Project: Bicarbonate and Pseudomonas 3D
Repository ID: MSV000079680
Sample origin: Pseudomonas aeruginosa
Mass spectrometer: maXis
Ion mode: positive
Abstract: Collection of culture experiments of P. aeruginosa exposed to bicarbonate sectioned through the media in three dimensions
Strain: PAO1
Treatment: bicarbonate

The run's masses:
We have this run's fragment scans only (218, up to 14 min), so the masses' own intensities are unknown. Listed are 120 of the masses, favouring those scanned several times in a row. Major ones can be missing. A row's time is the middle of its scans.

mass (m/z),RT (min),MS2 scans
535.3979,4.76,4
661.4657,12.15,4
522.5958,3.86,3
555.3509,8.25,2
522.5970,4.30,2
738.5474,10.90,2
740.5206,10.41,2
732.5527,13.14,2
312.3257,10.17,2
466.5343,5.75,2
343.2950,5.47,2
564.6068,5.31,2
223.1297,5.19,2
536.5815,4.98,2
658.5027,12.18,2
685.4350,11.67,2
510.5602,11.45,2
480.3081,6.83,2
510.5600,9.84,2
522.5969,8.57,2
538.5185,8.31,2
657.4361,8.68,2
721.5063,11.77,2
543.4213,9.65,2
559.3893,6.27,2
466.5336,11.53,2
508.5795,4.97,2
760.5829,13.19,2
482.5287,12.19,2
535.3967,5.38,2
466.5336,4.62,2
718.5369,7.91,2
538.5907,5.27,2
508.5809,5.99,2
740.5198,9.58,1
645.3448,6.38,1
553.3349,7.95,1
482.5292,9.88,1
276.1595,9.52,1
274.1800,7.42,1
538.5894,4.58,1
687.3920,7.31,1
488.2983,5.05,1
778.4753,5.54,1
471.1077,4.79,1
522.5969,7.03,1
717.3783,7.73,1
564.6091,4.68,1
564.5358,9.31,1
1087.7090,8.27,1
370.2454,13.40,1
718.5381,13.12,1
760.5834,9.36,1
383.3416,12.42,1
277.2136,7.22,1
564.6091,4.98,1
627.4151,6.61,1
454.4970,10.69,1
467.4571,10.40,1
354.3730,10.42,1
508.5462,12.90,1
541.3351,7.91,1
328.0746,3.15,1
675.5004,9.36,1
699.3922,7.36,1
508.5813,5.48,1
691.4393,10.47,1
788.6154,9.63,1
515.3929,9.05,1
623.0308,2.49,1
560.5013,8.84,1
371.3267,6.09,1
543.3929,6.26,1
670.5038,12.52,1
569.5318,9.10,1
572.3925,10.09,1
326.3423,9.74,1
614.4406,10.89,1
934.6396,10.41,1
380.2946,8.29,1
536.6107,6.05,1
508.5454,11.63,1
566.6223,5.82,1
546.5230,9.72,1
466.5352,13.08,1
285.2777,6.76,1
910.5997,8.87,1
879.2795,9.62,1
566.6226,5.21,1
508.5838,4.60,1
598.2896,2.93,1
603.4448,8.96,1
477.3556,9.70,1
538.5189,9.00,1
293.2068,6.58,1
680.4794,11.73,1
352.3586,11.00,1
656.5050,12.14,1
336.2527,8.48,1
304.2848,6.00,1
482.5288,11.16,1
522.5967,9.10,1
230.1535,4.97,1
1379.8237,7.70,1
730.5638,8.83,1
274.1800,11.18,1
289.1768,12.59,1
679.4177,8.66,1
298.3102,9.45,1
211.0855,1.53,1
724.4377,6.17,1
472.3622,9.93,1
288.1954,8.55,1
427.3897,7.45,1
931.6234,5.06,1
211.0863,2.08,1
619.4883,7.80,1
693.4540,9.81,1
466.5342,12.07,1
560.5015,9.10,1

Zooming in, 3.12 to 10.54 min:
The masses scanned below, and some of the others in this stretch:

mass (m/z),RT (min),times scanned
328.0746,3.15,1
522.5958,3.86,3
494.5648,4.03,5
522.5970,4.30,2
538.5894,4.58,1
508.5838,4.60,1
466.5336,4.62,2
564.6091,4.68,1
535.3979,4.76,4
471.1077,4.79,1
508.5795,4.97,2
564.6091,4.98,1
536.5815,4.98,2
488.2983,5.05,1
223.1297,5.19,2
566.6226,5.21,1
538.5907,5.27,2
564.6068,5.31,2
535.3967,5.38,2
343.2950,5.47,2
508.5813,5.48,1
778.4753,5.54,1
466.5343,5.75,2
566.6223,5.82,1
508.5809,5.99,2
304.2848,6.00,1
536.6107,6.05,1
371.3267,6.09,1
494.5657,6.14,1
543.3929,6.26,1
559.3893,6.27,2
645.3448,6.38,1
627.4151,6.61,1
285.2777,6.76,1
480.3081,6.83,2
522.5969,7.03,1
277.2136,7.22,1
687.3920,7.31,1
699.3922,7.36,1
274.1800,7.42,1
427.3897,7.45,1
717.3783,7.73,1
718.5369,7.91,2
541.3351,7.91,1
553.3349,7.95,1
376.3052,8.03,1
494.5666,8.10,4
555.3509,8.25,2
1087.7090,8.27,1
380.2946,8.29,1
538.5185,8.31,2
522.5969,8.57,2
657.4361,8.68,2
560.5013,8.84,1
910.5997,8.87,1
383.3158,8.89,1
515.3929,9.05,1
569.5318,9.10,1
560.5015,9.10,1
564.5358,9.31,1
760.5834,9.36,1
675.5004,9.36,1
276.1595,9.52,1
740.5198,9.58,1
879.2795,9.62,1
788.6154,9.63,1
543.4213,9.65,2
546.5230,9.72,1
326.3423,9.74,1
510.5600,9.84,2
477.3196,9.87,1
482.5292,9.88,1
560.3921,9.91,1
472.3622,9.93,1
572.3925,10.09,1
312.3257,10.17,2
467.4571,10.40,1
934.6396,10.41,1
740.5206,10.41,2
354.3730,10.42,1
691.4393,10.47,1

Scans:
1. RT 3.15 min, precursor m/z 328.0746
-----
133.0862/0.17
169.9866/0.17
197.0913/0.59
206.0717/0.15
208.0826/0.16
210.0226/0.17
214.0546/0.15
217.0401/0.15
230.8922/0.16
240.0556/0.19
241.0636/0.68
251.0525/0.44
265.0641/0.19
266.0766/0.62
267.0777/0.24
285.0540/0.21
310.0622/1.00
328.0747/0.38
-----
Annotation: Mass differences fit H2O to 310.0622. No confident formula. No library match.

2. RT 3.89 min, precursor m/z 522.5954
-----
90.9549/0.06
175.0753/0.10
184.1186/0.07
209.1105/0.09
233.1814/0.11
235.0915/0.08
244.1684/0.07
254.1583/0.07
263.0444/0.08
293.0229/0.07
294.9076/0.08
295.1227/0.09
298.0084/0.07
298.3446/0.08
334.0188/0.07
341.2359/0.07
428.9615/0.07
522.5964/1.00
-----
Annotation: Ion formula probably C36H76N+. This scan alone may not settle the call.

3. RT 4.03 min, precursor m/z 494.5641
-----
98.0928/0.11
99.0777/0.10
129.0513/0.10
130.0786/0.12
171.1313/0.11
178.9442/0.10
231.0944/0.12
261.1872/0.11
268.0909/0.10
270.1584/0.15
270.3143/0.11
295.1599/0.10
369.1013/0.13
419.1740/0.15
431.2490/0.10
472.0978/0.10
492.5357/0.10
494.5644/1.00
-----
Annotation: Ion formula probably C34H72N+. This scan alone may not settle the call.

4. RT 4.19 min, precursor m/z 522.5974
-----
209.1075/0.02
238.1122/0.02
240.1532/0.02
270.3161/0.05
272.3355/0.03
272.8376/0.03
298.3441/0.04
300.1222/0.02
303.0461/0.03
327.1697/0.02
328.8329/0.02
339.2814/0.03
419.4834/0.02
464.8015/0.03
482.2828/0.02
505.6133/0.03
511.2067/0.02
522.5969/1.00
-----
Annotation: Composition C36H76N+; not identified further.

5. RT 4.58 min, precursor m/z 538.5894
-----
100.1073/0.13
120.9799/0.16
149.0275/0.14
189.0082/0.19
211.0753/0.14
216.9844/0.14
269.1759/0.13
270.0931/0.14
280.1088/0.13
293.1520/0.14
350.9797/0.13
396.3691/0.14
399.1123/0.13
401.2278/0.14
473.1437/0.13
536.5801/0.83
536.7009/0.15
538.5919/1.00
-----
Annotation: No confident formula. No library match.

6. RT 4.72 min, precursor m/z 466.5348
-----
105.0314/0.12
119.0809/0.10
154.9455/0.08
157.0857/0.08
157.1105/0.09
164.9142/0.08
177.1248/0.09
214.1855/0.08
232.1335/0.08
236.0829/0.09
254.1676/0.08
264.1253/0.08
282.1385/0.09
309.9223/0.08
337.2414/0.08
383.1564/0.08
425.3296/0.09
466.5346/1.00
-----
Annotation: Ion formula probably C32H68N+.

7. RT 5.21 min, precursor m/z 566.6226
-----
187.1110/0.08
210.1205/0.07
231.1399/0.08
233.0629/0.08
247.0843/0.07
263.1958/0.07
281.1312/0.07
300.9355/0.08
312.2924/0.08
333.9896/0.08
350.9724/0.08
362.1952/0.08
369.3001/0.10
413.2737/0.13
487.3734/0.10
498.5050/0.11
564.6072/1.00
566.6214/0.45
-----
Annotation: Ion formula probably C38H80NO+.

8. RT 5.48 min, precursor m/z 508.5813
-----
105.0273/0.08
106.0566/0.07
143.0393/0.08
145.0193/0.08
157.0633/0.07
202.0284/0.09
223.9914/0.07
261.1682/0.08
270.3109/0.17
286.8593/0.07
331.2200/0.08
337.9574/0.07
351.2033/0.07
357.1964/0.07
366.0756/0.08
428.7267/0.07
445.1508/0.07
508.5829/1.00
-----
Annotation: Ion formula probably C35H74N+.

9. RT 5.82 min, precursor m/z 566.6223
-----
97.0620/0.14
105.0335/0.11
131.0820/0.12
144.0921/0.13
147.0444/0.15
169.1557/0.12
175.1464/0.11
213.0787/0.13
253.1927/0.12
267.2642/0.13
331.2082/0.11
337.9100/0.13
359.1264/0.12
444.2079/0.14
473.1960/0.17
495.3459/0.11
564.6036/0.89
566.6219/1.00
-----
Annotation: Formula candidates: C38H80NO+ 0.14. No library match.

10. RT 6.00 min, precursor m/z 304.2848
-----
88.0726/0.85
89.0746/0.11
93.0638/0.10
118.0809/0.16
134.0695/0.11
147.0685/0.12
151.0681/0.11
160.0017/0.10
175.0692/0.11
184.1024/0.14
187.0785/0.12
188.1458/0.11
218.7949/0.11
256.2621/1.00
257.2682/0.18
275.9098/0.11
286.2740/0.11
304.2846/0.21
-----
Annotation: Composition C17H38NO3+; not identified further. Much of the strong signal is not assigned to this ion.

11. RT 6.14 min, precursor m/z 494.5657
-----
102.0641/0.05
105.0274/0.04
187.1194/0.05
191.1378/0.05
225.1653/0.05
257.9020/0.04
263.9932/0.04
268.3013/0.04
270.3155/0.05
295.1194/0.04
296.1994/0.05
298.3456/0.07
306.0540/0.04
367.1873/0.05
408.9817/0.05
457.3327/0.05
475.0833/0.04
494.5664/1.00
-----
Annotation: Ion formula probably C34H72N+.

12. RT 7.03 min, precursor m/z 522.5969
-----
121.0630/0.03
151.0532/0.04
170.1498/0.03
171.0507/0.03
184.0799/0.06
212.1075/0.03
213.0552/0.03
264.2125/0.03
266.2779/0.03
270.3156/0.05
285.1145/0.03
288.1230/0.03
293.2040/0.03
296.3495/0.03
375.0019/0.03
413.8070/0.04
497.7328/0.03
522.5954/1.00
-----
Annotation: Ion formula probably C36H76N+.

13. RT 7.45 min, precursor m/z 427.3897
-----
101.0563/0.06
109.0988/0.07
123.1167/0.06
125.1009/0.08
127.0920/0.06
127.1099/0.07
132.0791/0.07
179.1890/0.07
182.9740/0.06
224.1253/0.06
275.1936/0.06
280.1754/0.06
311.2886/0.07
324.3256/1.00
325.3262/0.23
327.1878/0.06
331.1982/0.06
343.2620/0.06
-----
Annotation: Likely formula C25H50N2O3 ([M+H]+, ion C25H51N2O3+).
Peak assignments: 123.1167 C9H15+; 324.3256 C21H42NO+
Structure candidates for C25H50N2O3 [M+H]+, most likely first: carboxymethyl-dimethyl-[3-(octadecanoylamino)propyl]azanium, CCCCCCCCCCCCCCCCCC(=O)NCCC[N+](C)(C)CC(=O)[O-]: 44%; CC(C)CCCCCCCCCCCCCCC(=O)NCCC[N+](C)(C)CC(=O)[O-]: 10%; none of these: 46%

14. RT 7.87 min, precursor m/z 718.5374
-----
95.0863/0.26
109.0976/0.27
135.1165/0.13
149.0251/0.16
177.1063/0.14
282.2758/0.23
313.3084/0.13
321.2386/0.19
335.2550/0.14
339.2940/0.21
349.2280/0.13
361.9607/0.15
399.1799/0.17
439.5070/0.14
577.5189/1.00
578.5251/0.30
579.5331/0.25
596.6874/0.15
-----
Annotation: Composition C39H77NO8P+; not identified further.

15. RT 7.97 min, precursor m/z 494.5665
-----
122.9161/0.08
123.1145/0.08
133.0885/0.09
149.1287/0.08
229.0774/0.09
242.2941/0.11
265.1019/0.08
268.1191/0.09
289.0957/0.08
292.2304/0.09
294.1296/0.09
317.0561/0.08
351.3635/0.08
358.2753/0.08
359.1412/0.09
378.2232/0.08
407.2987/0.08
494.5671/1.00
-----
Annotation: Ion formula probably C34H72N+.

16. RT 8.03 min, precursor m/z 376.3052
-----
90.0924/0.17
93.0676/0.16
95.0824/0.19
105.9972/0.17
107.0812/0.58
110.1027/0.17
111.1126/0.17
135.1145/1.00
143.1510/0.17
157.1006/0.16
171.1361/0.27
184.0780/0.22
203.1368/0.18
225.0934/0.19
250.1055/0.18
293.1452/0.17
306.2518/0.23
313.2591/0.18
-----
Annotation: Ion formula probably C20H42NO5+. Much of the strong signal is not assigned to this ion.

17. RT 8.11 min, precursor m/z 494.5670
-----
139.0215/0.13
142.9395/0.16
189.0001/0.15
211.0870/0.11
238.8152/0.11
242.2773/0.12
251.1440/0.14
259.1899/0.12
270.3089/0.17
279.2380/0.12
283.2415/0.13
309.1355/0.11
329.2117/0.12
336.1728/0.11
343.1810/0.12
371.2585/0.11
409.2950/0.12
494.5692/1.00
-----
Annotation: Ion formula probably C34H72N+. This scan alone may not settle the call. Much of the strong signal is not assigned to this ion.

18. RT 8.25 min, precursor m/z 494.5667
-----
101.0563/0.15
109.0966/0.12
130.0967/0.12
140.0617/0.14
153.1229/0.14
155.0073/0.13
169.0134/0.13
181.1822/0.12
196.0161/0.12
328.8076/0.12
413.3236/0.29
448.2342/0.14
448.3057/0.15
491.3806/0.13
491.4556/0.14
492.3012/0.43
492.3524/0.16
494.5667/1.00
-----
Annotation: Ion formula probably C34H72N+. This scan alone may not settle the call. Much of the strong signal is not assigned to this ion.

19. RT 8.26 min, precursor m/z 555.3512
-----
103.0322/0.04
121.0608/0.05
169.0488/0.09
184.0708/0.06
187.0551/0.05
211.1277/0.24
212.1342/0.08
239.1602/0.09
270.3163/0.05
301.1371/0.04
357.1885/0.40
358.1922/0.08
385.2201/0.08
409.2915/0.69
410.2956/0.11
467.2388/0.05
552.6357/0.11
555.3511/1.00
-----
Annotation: [M+Na]+ of C28H52O9; a weak lead is CCCCCCCCCC(CC(=O)O)OC(=O)CC(CCCCCCC)OC1OC(C)C(O)C(O)C1O or something close to it. This scan alone may not settle the call.
Peak assignments: 169.0488 C8H9O4+; 239.1602 C12H24NaO3+; 409.2915 C22H42NaO5+; 555.3511 precursor
Structure candidates for C28H52O9 [M+Na]+, most likely first: CCCCCCCCCC(CC(=O)O)OC(=O)CC(CCCCCCC)OC1OC(C)C(O)C(O)C1O: 34%; CCCCCCCCCC(CC(=O)OC(CCCCCCC)CC(=O)O)OC1OC(C)C(O)C(O)C1O: 11%; none of these: 55%

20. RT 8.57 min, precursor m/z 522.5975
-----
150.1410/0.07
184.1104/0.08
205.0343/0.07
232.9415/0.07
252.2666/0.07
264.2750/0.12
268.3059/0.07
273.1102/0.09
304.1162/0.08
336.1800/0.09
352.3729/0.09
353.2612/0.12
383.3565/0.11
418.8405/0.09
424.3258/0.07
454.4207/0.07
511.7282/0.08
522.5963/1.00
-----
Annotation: Ion formula probably C36H76N+.

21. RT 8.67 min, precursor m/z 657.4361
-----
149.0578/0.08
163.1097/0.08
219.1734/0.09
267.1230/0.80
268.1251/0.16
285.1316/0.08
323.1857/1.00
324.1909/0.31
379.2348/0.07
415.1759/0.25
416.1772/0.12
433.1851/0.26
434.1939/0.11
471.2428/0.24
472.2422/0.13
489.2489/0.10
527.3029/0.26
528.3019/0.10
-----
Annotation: Tentatively CC(C)(C)c1cc(CCC(=O)OCC(CO)(CO)COC(=O)CCc2cc(C(C)(C)C)c(O)c(C(C)(C)C)c2)cc(C(C)(C)C)c1O (C39H60O8, [M+H]+). Likely class: Benzene and substituted derivatives.
Peak assignments: 219.1734 C15H23O+; 267.1230 C14H19O5+; 285.1316 C14H21O6+; 323.1857 C18H27O5+; 379.2348 C18H35O8+; 415.1759 C23H27O7+; 433.1851 C23H29O8+; 434.1939 C23H30O8+•; 472.2422 C27H36O7+•; 489.2489 C27H37O8+; 527.3029 C31H43O7+
Structure candidates for C39H60O8 [M+H]+, most likely first: CC(C)(C)c1cc(CCC(=O)OCC(CO)(CO)COC(=O)CCc2cc(C(C)(C)C)c(O)c(C(C)(C)C)c2)cc(C(C)(C)C)c1O: 62%; CC(C)(C)c1cc(CCC(=O)OCC(C)(COC(=O)CCc2cc(C(C)(C)C)c(O)c(C(C)(C)C)c2)C(O)O)cc(C(C)(C)C)c1O: 7%; none of these: 31%

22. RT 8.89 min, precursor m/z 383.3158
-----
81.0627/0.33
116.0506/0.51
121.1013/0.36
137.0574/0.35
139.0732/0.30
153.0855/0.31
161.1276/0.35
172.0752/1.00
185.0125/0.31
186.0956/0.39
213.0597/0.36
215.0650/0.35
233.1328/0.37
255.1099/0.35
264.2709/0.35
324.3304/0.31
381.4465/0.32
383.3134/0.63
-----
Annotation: Fragments with one fitting formula: 121.1013 C9H13+, 116.0506 C8H6N+. No confident formula. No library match.

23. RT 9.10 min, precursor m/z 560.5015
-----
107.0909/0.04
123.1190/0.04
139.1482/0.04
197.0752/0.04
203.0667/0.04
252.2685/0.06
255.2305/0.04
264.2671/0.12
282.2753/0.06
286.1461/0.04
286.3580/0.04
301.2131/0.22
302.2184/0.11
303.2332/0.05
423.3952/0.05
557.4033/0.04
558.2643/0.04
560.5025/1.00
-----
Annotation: Composition C34H67NNaO3+; not identified further. This ion alone may not settle the call.

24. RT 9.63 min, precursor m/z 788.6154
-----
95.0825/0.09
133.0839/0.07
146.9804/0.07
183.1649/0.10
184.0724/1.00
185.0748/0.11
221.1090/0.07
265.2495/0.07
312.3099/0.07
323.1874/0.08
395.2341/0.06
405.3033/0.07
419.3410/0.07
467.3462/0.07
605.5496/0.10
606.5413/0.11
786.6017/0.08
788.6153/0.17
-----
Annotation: Likely formula C44H86NO8P ([M+H]+, ion C44H87NO8P+). Likely class: Glycerophospholipids.
Peak assignments: 184.0724 C5H15NO4P+; 467.3462 C24H52O6P+; 605.5496 C39H73O4+; 606.5413 C38H72NO4+; 788.6153 precursor

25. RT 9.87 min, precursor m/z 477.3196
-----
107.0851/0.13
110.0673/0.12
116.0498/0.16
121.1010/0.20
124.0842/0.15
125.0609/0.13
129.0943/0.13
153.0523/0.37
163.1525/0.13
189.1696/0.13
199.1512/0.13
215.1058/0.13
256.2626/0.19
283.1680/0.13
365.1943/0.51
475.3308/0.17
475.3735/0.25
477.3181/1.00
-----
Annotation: Ion formula probably C26H46NaO6+. This scan alone may not settle the call.

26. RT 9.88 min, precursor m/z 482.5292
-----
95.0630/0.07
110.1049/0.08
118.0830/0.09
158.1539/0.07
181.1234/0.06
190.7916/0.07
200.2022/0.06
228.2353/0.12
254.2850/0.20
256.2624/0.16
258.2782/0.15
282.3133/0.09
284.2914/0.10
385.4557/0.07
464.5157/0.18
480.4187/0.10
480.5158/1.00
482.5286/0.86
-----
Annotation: Composition C32H68NO+; not identified further. This scan alone may not settle the call.

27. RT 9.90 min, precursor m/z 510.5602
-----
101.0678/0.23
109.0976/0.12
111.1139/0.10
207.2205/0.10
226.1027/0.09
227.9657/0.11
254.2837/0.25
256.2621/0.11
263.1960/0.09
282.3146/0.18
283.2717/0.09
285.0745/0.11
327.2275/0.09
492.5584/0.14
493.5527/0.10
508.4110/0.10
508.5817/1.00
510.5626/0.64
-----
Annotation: Ion formula probably C34H72NO+. This scan alone may not settle the call. Much of the strong signal is not assigned to this ion.

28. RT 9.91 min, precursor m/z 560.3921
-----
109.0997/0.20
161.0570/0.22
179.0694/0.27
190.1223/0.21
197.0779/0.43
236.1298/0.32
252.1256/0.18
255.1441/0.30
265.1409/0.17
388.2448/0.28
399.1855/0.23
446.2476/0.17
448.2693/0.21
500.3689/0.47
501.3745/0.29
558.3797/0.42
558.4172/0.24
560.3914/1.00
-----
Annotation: Likely formula C31H55NO6 ([M+Na]+, ion C31H55NNaO6+). This scan alone may not settle the call.
Peak assignments: 161.0570 C8H10NaO2+; 179.0694 C10H11O3+; 190.1223 C12H16NO+; 197.0779 C8H14NaO4+; 265.1409 C13H22NaO4+; 388.2448 C21H35NNaO4+; 446.2476 C23H37NNaO6+; 448.2693 C23H39NNaO6+; 500.3689 C29H51NNaO4+; 501.3745 C29H52NNaO4+•; 560.3914 precursor

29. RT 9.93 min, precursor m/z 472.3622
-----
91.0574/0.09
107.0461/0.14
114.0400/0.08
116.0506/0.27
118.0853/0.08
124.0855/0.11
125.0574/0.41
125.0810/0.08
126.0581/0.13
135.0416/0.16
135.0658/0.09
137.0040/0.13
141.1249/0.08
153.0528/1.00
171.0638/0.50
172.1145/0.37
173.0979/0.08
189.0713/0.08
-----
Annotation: Ion formula probably C26H50NO6+. This ion alone may not settle the call. Much of the strong signal is not assigned to this ion.

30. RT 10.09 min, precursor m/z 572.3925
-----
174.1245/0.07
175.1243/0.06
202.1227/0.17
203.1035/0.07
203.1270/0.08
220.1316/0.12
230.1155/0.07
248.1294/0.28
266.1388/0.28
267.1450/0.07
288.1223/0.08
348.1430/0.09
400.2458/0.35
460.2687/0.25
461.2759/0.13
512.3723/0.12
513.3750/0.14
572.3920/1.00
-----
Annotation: Mass differences fit C2H4O2 to 512.3723. No confident formula. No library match.

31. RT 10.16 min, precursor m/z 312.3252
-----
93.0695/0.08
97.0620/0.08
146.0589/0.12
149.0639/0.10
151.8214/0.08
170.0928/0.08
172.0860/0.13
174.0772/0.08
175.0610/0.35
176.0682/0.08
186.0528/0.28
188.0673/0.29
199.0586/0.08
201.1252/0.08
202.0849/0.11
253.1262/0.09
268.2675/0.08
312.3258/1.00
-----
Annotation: Ion formula probably C20H42NO+. This scan alone may not settle the call.

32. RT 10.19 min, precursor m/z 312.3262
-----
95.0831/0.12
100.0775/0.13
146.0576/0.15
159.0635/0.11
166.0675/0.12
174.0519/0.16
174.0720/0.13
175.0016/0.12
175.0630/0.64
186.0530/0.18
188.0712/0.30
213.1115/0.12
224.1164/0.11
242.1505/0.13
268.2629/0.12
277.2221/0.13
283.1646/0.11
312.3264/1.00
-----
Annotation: Ion formula probably C20H42NO+. This scan alone may not settle the call. Much of the strong signal is not assigned to this ion.

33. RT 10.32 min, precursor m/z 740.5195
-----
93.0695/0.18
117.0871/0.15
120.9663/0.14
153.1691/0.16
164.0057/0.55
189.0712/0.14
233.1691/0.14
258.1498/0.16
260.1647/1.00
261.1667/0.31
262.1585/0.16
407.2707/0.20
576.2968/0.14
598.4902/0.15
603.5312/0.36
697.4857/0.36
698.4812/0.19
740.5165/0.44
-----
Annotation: Ion formula probably C41H75NO8P+. This scan alone may not settle the call.

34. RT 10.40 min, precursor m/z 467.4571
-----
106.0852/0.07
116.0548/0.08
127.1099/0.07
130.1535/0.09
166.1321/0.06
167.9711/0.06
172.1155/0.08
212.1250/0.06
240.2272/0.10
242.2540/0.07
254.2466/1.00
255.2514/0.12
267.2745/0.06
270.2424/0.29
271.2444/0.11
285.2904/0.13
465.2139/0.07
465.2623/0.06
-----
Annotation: Ion formula probably C29H59N2O2+.
Peak assignments: 106.0852 C4H12NO2+; 254.2466 C16H32NO+; 270.2424 C16H32NO2+; 285.2904 C17H37N2O+

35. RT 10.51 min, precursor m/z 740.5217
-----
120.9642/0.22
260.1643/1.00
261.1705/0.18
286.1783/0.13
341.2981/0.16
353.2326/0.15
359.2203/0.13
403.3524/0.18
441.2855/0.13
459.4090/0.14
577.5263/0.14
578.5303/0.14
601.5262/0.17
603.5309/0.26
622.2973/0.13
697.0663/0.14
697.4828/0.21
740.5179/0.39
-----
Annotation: Ion formula probably C39H76NNaO8P+. This scan alone may not settle the call.
Peak assignments: 260.1643 C16H22NO2+; 353.2326 C20H33O5+; 403.3524 C25H48NaO2+; 603.5309 C37H72NaO4+; 740.5179 precursor

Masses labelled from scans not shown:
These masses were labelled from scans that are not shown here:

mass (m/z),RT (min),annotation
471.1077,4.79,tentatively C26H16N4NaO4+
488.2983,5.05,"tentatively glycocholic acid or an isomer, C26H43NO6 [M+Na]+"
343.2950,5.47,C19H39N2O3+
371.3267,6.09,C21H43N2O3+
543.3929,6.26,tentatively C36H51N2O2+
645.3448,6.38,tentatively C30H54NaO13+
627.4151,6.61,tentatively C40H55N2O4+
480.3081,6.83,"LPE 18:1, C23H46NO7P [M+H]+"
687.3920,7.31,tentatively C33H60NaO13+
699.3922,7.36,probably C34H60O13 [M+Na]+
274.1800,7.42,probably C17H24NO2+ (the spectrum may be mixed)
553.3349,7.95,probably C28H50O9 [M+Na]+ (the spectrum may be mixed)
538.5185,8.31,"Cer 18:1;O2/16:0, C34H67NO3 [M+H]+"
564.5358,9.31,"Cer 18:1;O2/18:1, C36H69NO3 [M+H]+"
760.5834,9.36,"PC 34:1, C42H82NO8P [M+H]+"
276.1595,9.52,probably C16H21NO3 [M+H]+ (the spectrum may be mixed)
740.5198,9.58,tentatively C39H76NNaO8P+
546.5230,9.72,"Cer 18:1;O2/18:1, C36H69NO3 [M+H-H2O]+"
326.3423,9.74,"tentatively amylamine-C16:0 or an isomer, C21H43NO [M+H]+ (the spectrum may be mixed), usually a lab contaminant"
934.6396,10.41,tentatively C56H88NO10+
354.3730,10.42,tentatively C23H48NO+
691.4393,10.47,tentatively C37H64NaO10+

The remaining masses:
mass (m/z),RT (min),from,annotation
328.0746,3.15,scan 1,unassigned
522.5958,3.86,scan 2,tentatively C36H76N+
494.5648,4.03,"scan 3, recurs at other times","tentatively C34H72N+ (perhaps background, or a peak's tail)"
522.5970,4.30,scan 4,probably C36H76N+
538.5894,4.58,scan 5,unassigned
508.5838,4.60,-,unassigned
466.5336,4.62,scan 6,tentatively C32H68N+
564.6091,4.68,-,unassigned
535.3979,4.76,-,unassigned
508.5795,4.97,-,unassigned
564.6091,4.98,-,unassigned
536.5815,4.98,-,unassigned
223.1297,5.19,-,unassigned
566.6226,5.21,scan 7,tentatively C38H80NO+
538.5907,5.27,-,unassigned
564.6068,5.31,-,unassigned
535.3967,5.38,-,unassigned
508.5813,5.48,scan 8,tentatively C35H74N+
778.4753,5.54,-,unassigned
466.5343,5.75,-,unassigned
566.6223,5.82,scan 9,unassigned
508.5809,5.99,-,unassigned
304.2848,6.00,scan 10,probably C17H38NO3+ (the spectrum may be mixed)
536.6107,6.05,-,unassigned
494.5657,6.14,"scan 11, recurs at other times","tentatively C34H72N+ (perhaps background, or a peak's tail)"
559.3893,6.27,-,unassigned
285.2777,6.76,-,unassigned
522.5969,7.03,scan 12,tentatively C36H76N+
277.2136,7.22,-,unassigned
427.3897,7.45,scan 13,probably C25H50N2O3 [M+H]+
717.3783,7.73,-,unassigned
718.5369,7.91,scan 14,probably C39H77NO8P+
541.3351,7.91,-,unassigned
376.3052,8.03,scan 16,tentatively C20H42NO5+ (the spectrum may be mixed)
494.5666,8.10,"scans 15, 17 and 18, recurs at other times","tentatively C34H72N+ (perhaps background, or a peak's tail)"
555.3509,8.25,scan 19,"tentatively CCCCCCCCCC(CC(=O)O)OC(=O)CC(CCCCCCC)OC1OC(C)C(O)C(O)C1O or an isomer, C28H52O9 [M+Na]+"
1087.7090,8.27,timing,probably [2M+Na]+ of the molecule that gives 555.3509 (C28H52O9)
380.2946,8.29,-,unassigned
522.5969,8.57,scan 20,tentatively C36H76N+
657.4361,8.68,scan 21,"tentatively CC(C)(C)c1cc(CCC(=O)OCC(CO)(CO)COC(=O)CCc2cc(C(C)(C)C)c(O)c(C(C)(C)C)c2)cc(C(C)(C)C)c1O, C39H60O8 [M+H]+, usually a lab contaminant"
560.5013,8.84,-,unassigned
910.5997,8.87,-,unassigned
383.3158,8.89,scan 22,unassigned
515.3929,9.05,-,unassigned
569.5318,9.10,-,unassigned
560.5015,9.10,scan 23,probably C34H67NNaO3+
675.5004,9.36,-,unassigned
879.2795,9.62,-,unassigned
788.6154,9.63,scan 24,probably C44H86NO8P [M+H]+
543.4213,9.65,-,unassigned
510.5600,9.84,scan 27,tentatively C34H72NO+ (the spectrum may be mixed)
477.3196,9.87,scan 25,tentatively C26H46NaO6+
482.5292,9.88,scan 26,probably C32H68NO+
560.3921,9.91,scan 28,probably C31H55NO6 [M+Na]+
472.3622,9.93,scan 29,tentatively C26H50NO6+ (the spectrum may be mixed)
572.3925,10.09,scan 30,unassigned
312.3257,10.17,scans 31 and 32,tentatively C20H42NO+
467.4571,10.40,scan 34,tentatively C29H59N2O2+
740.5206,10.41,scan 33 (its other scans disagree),tentatively C41H75NO8P+

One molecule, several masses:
- At 8.25 min, 2 masses probably come from one molecule, tentatively CCCCCCCCCC(CC(=O)O)OC(=O)CC(CCCCCCC)OC1OC(C)C(O)C(O)C1O or an isomer (C28H52O9): 555.3509 [M+Na]+ and 1087.7090 [2M+Na]+.